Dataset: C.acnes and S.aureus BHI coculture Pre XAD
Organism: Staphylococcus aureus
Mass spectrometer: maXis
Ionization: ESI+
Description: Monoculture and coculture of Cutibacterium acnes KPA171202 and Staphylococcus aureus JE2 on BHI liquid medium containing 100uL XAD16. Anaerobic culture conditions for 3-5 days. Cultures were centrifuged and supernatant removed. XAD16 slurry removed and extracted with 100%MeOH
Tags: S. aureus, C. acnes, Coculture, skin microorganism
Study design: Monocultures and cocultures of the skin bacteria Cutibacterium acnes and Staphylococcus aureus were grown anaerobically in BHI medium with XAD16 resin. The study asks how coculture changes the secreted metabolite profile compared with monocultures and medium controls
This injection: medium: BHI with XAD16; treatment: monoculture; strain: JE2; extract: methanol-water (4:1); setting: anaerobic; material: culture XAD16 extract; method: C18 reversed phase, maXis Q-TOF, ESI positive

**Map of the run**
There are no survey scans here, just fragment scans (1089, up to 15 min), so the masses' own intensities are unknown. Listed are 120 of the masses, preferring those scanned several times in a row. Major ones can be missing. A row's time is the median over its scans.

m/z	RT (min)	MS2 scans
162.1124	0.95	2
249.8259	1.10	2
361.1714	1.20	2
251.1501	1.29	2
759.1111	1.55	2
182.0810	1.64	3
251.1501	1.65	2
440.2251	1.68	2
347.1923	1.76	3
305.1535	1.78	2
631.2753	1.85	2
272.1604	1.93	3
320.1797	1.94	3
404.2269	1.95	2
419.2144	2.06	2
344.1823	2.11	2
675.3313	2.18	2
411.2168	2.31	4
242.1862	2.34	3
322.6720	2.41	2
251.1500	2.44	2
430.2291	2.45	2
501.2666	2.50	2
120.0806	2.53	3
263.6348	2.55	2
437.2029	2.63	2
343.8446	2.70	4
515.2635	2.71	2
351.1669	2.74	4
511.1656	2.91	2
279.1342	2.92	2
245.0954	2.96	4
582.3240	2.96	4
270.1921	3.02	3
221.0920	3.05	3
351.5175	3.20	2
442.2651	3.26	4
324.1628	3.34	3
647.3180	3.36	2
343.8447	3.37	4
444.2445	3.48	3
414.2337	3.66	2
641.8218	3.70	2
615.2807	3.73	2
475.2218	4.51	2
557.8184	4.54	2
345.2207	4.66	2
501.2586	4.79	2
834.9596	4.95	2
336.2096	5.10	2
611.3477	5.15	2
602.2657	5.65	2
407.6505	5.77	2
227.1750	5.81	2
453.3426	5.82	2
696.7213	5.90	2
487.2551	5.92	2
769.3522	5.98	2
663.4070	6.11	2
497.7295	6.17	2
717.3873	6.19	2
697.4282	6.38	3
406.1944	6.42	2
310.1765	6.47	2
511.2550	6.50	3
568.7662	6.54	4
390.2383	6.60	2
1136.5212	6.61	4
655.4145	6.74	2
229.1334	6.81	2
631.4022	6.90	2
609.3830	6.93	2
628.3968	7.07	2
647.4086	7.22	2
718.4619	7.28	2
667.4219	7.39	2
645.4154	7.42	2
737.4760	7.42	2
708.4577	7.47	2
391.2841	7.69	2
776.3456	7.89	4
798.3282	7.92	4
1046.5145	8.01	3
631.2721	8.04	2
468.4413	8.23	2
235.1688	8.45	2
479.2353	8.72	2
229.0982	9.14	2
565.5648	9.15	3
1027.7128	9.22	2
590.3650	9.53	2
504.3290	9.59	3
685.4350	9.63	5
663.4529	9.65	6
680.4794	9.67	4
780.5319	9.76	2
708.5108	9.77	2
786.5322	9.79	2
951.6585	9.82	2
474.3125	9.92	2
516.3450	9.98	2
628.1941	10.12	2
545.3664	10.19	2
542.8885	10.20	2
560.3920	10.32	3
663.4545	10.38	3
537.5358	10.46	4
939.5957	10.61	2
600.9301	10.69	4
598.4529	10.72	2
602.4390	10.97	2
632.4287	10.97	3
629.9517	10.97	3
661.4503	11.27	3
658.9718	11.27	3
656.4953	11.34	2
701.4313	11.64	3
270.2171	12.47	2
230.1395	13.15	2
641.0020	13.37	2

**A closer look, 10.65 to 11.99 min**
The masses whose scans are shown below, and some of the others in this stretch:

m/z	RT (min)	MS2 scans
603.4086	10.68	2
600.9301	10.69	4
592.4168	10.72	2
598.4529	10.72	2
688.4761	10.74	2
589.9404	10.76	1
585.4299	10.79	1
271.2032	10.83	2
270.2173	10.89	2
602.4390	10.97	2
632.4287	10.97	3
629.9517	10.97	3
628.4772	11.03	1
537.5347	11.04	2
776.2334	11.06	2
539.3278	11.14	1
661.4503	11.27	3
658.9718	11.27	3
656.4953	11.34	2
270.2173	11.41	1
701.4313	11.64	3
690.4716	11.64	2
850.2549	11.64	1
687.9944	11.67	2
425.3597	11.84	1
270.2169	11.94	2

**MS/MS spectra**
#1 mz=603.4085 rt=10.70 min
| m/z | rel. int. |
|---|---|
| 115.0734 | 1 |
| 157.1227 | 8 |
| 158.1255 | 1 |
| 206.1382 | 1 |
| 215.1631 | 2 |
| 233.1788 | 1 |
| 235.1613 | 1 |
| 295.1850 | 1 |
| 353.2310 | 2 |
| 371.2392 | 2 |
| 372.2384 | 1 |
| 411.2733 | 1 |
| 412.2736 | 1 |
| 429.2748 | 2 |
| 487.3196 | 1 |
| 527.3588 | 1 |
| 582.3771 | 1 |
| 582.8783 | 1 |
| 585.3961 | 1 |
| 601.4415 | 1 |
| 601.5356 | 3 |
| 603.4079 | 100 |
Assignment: Best ion formula, uncertain: C30H60NaO10+. A better scan would help confirm this.

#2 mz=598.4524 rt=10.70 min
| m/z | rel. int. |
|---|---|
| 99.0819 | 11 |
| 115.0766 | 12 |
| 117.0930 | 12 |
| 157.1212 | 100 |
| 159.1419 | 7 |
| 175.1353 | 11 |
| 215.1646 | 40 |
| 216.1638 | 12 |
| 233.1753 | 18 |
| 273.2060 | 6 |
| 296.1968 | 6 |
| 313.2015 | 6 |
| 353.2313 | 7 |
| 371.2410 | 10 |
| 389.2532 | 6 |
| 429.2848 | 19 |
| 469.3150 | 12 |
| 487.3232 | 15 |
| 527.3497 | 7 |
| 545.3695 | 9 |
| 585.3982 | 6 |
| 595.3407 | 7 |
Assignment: C30H64NO10+; most likely C30H60O10 as [M+NH4]+. No structure assigned. This ion alone may not settle the call.
Peaks:
- 157.1212: C9H17O2+
- 175.1353: C12H17N+•
- 215.1646: C12H23O3+
- 233.1753: C12H25O4+
- 273.2060: C15H29O4+
- 313.2015: C17H29O5+

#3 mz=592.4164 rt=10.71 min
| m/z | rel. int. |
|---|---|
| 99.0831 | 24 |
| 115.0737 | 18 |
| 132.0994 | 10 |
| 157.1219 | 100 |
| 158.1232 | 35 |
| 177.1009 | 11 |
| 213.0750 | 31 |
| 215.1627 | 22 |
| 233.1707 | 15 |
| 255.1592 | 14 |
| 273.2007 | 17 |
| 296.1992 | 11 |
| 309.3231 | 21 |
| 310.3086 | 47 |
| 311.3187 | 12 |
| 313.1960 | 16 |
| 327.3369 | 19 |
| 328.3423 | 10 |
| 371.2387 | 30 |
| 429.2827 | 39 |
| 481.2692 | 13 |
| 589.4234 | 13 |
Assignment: Formula: undetermined. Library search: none.

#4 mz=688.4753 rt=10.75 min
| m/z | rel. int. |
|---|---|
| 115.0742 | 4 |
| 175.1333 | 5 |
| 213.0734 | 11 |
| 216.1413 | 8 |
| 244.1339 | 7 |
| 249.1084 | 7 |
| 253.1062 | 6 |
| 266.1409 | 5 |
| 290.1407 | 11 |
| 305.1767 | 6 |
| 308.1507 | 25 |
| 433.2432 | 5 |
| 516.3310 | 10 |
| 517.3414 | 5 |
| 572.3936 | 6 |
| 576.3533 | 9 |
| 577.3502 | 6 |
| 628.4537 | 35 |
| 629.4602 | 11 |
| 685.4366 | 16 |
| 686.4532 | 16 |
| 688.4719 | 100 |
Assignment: Neutral losses: C2H4O2 to 628.4537. Formula: undetermined. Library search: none.

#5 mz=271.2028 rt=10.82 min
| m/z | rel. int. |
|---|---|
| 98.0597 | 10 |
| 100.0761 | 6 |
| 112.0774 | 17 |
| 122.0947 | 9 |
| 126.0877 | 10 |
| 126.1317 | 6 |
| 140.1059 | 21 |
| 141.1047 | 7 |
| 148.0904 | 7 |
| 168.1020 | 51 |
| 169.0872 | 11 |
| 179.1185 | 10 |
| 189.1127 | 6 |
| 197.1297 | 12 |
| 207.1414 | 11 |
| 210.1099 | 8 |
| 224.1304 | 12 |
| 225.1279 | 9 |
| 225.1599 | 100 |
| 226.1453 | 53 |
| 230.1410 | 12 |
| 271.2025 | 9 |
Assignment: Neutral losses: C2H7N to 226.1453. Fragments with one fitting formula: 100.0761 C5H10NO+, 98.0597 C5H8NO+. Formula: undetermined. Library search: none.

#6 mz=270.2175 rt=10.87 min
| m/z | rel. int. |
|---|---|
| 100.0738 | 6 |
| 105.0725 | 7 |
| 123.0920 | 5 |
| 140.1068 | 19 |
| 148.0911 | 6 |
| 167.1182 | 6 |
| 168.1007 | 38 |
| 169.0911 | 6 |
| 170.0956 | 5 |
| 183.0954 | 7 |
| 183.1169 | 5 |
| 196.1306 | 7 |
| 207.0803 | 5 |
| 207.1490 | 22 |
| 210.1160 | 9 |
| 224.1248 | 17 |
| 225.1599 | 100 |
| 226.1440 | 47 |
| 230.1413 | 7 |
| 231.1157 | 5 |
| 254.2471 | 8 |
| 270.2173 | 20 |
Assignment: C14H28N3O2+; most likely C14H27N3O2 as [M+H]+. No structure assigned. A better scan would help confirm this.
Peaks:
- 123.0920: C7H11N2+ (C7H17NO2 lost)
- 140.1068: C8H14NO+ (C6H14N2O lost)
- 167.1182: C9H15N2O+ (C5H13NO lost)
- 207.1490: C12H19N2O+
- 225.1599: C12H21N2O2+ (C2H7N lost)
- 270.2173: C14H28N3O2+ precursor

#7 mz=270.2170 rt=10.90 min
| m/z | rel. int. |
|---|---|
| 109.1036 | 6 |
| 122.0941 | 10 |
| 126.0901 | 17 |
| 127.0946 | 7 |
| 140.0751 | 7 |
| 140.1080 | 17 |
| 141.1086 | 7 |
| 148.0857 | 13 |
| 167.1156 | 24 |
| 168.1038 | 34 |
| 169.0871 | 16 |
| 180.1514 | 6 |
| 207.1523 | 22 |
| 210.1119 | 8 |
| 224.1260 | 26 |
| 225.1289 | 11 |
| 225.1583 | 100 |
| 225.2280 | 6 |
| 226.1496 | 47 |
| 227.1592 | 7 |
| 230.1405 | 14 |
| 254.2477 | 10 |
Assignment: Best ion formula, uncertain: C14H28N3O2+. Some main peaks are unassigned, so the spectrum may be mixed.

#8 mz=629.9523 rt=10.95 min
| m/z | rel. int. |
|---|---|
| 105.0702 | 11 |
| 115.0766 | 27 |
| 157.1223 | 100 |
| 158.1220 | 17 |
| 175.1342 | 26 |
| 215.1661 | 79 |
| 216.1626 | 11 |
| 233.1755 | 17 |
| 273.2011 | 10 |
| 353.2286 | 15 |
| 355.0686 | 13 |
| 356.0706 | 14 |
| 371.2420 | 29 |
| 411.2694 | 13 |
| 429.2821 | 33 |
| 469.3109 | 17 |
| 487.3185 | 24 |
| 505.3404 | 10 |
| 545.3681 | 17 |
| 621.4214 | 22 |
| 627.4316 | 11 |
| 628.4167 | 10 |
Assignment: Fragments with one fitting formula: 157.1223 C9H17O2+, 105.0702 C8H9+. Formula: undetermined. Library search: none.

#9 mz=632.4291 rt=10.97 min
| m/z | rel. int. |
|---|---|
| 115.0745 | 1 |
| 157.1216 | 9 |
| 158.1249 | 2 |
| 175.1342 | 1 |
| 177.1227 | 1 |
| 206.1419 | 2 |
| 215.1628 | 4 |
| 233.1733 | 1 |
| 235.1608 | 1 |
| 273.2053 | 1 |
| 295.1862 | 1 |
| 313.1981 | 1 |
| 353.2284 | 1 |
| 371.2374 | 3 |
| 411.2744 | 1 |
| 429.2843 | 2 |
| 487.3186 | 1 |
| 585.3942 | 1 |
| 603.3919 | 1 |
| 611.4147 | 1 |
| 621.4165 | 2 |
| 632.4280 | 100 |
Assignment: Formula candidates: C32H62N3O7S+, score 0.37. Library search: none.

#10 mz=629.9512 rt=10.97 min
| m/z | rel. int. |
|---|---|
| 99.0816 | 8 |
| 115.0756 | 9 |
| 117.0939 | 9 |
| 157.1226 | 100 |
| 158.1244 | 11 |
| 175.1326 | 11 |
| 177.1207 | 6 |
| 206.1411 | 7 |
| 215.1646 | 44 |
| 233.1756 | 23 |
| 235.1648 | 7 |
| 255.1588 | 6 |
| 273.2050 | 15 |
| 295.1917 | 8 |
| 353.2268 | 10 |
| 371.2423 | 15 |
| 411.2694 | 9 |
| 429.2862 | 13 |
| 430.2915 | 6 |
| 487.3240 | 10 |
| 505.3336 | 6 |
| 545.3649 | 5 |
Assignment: Fragments with one fitting formula: 157.1226 C9H17O2+, 115.0756 C6H11O2+. Formula: undetermined. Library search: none.

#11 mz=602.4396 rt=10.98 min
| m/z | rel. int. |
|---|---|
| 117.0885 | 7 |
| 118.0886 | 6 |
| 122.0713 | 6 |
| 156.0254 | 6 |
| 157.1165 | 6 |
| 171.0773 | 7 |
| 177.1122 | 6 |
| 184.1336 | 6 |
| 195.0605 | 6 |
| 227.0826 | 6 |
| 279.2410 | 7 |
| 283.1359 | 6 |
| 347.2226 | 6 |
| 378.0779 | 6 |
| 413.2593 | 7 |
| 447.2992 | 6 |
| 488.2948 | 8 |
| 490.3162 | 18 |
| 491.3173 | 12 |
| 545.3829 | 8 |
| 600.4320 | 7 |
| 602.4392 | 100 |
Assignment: Best ion formula, uncertain: C34H61NNaO6+. A better scan would help confirm this.

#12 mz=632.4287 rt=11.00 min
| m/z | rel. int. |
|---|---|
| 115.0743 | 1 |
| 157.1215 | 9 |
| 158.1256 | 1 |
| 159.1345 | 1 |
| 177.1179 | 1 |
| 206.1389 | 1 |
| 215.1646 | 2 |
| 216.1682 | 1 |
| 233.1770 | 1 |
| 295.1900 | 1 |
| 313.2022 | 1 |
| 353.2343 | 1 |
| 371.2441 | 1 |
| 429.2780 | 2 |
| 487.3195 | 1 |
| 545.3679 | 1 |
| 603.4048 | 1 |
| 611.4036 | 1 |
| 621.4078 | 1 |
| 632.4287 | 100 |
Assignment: Formula candidates: C32H62N3O7S+, score 0.12. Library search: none.

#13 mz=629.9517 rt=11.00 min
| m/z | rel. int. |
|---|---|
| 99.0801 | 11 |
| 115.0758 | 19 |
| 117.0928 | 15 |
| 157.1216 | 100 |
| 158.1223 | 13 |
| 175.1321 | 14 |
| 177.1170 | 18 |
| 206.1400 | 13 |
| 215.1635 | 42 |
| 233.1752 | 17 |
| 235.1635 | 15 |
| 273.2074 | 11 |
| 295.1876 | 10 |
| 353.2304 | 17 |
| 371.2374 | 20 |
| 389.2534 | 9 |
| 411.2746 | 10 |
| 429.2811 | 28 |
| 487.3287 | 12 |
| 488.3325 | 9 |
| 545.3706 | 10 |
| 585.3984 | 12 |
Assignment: Fragments with one fitting formula: 115.0758 C6H11O2+, 99.0801 C6H11O+. Formula: undetermined. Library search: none.

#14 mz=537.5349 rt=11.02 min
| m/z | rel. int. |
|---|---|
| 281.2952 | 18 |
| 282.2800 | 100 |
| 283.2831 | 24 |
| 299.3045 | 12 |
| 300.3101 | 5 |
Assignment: [M+H]+ of C34H68N2O2; a weak lead is N-[2-(hexadecanoylamino)ethyl]hexadecanamide, CCCCCCCCCCCCCCCC(=O)NCCNC(=O)CCCCCCCCCCCCCCC or something close to it. Likely class: Fatty Acyls.
Peaks:
- 281.2952: C18H37N2+
- 282.2800: C18H36NO+
- 299.3045: C18H39N2O+

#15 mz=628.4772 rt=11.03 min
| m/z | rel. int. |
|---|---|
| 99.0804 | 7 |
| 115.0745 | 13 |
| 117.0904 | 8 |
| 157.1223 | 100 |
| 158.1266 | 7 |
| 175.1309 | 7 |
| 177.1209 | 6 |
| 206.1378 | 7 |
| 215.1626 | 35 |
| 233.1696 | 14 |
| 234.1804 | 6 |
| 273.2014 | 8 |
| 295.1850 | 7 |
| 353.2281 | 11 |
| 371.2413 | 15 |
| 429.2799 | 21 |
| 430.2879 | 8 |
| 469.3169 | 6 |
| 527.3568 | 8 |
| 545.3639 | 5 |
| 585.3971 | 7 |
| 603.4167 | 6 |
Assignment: Fragments with one fitting formula: 157.1223 C9H17O2+, 99.0804 C6H11O+. Formula: undetermined. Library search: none.

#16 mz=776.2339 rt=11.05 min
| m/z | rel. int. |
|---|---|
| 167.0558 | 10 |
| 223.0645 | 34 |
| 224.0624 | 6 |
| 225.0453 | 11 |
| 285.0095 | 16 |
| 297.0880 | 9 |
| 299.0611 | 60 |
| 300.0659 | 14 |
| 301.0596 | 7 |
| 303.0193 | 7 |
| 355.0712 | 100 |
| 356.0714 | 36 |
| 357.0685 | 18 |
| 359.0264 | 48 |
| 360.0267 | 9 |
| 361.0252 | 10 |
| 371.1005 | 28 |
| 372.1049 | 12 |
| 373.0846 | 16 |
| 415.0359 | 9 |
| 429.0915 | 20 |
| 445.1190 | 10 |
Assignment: Likely siloxane background ion.

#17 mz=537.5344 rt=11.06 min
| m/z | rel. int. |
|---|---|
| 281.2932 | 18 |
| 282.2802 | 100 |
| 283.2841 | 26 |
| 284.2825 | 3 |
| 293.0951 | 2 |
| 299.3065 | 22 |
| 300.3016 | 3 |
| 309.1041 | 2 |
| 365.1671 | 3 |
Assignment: Composition C34H69N2O2+; not identified further.

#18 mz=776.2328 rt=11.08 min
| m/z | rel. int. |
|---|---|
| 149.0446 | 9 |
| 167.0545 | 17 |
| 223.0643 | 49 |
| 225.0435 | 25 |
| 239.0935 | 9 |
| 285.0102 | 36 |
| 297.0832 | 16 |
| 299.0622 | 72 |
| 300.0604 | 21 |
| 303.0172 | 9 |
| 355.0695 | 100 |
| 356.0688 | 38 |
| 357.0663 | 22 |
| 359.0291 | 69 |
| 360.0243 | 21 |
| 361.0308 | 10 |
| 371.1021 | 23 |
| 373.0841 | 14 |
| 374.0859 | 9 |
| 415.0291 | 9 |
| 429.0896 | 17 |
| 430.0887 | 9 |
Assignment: Likely siloxane background ion.

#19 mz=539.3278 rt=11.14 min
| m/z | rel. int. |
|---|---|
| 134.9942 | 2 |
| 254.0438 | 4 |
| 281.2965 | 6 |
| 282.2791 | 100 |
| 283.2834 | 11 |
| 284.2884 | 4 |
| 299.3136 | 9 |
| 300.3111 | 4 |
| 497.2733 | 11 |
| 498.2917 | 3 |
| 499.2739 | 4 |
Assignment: Best ion formula, uncertain: C31H49NaO4P+. This ion alone may not settle the call. Some main peaks are unassigned, so the spectrum may be mixed.

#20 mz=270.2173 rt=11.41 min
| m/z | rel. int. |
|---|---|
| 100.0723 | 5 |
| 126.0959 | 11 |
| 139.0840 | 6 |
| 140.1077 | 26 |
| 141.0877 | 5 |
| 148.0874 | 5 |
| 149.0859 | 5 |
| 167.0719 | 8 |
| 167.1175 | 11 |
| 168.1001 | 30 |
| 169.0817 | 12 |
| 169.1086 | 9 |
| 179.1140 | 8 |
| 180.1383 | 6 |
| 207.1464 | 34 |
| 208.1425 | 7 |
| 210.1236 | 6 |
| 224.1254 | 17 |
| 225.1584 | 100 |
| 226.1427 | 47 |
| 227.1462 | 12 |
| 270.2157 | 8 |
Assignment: Best ion formula, uncertain: C14H28N3O2+. A better scan would help confirm this. Some main peaks are unassigned, so the spectrum may be mixed.

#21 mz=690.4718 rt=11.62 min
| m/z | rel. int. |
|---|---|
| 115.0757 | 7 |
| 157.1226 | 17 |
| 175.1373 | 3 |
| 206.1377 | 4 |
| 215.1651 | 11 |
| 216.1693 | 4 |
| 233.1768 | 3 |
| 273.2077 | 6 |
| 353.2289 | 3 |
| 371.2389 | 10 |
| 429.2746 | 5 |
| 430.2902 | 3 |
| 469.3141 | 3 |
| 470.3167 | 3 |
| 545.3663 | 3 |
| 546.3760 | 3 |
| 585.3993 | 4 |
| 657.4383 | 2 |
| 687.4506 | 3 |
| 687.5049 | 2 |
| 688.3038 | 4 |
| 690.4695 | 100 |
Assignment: Fragments with one fitting formula: 157.1226 C9H17O2+, 115.0757 C6H11O2+. Formula: undetermined. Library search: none.

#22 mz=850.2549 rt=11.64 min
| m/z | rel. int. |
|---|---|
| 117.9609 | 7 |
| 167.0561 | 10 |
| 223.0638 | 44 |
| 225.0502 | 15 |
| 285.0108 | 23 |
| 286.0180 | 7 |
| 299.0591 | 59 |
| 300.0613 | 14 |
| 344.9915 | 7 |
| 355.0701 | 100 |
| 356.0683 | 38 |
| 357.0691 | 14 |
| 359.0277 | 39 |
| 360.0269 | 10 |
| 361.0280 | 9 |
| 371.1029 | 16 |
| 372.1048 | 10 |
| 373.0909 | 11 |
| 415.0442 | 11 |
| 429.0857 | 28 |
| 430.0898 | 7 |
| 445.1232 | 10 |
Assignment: Likely siloxane background ion.

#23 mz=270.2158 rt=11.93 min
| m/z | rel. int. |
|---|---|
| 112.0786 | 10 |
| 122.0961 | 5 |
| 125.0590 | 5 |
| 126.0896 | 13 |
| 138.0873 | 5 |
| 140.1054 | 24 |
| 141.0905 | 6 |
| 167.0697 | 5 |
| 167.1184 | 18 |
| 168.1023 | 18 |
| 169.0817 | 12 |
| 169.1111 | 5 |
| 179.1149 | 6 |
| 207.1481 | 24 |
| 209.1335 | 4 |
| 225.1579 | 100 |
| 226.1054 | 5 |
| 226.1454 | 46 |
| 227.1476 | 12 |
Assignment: Best ion formula, uncertain: C14H28N3O2+. A better scan would help confirm this.

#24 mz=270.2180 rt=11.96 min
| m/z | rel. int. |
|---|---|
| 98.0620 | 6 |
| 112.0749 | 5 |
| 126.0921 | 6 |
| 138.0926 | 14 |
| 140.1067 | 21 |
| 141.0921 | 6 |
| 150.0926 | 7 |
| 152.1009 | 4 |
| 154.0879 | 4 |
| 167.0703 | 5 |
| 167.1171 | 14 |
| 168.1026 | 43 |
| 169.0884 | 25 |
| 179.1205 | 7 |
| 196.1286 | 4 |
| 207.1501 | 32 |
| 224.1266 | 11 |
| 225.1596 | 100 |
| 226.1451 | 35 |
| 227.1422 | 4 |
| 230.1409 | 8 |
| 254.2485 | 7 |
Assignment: Composition C14H28N3O2+; not identified further. A better scan would help confirm this.
Peaks:
- 112.0749: C6H10NO+ (C8H18N2O lost)
- 126.0921: C7H12NO+ (C7H16N2O lost)
- 140.1067: C8H14NO+ (C6H14N2O lost)
- 167.1171: C9H15N2O+ (C5H13NO lost)
- 168.1026: C9H14NO2+ (C5H14N2 lost)
- 225.1596: C12H21N2O2+ (C2H7N lost)

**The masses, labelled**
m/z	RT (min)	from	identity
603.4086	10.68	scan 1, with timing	probably [M+Na]+ of the molecule that gives 598.4529 (C30H60O10)
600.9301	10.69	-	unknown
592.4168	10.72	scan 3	unknown
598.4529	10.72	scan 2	probably C30H60O10 [M+NH4]+
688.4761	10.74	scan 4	unknown
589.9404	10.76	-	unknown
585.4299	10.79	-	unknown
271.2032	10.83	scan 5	unknown
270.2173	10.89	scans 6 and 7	probably C14H27N3O2 [M+H]+
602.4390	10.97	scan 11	tentatively C34H61NNaO6+
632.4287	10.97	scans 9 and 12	unknown
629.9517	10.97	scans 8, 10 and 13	unknown
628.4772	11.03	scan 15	unknown
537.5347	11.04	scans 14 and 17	tentatively N-[2-(hexadecanoylamino)ethyl]hexadecanamide or an isomer, C34H68N2O2 [M+H]+, usually a lab contaminant
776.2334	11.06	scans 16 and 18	probably a siloxane background ion
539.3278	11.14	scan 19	tentatively C31H49NaO4P+ (the spectrum may be mixed)
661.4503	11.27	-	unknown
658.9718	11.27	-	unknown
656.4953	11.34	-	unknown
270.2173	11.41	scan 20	tentatively C14H28N3O2+ (the spectrum may be mixed)
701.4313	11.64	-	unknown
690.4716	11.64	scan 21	unknown
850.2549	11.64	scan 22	probably a siloxane background ion
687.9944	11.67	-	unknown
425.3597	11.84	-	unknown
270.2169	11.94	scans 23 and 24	tentatively C14H28N3O2+

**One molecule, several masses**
- At 10.72 min, 2 masses probably come from one molecule, C30H60O10: 598.4529 [M+NH4]+ and 603.4086 [M+Na]+.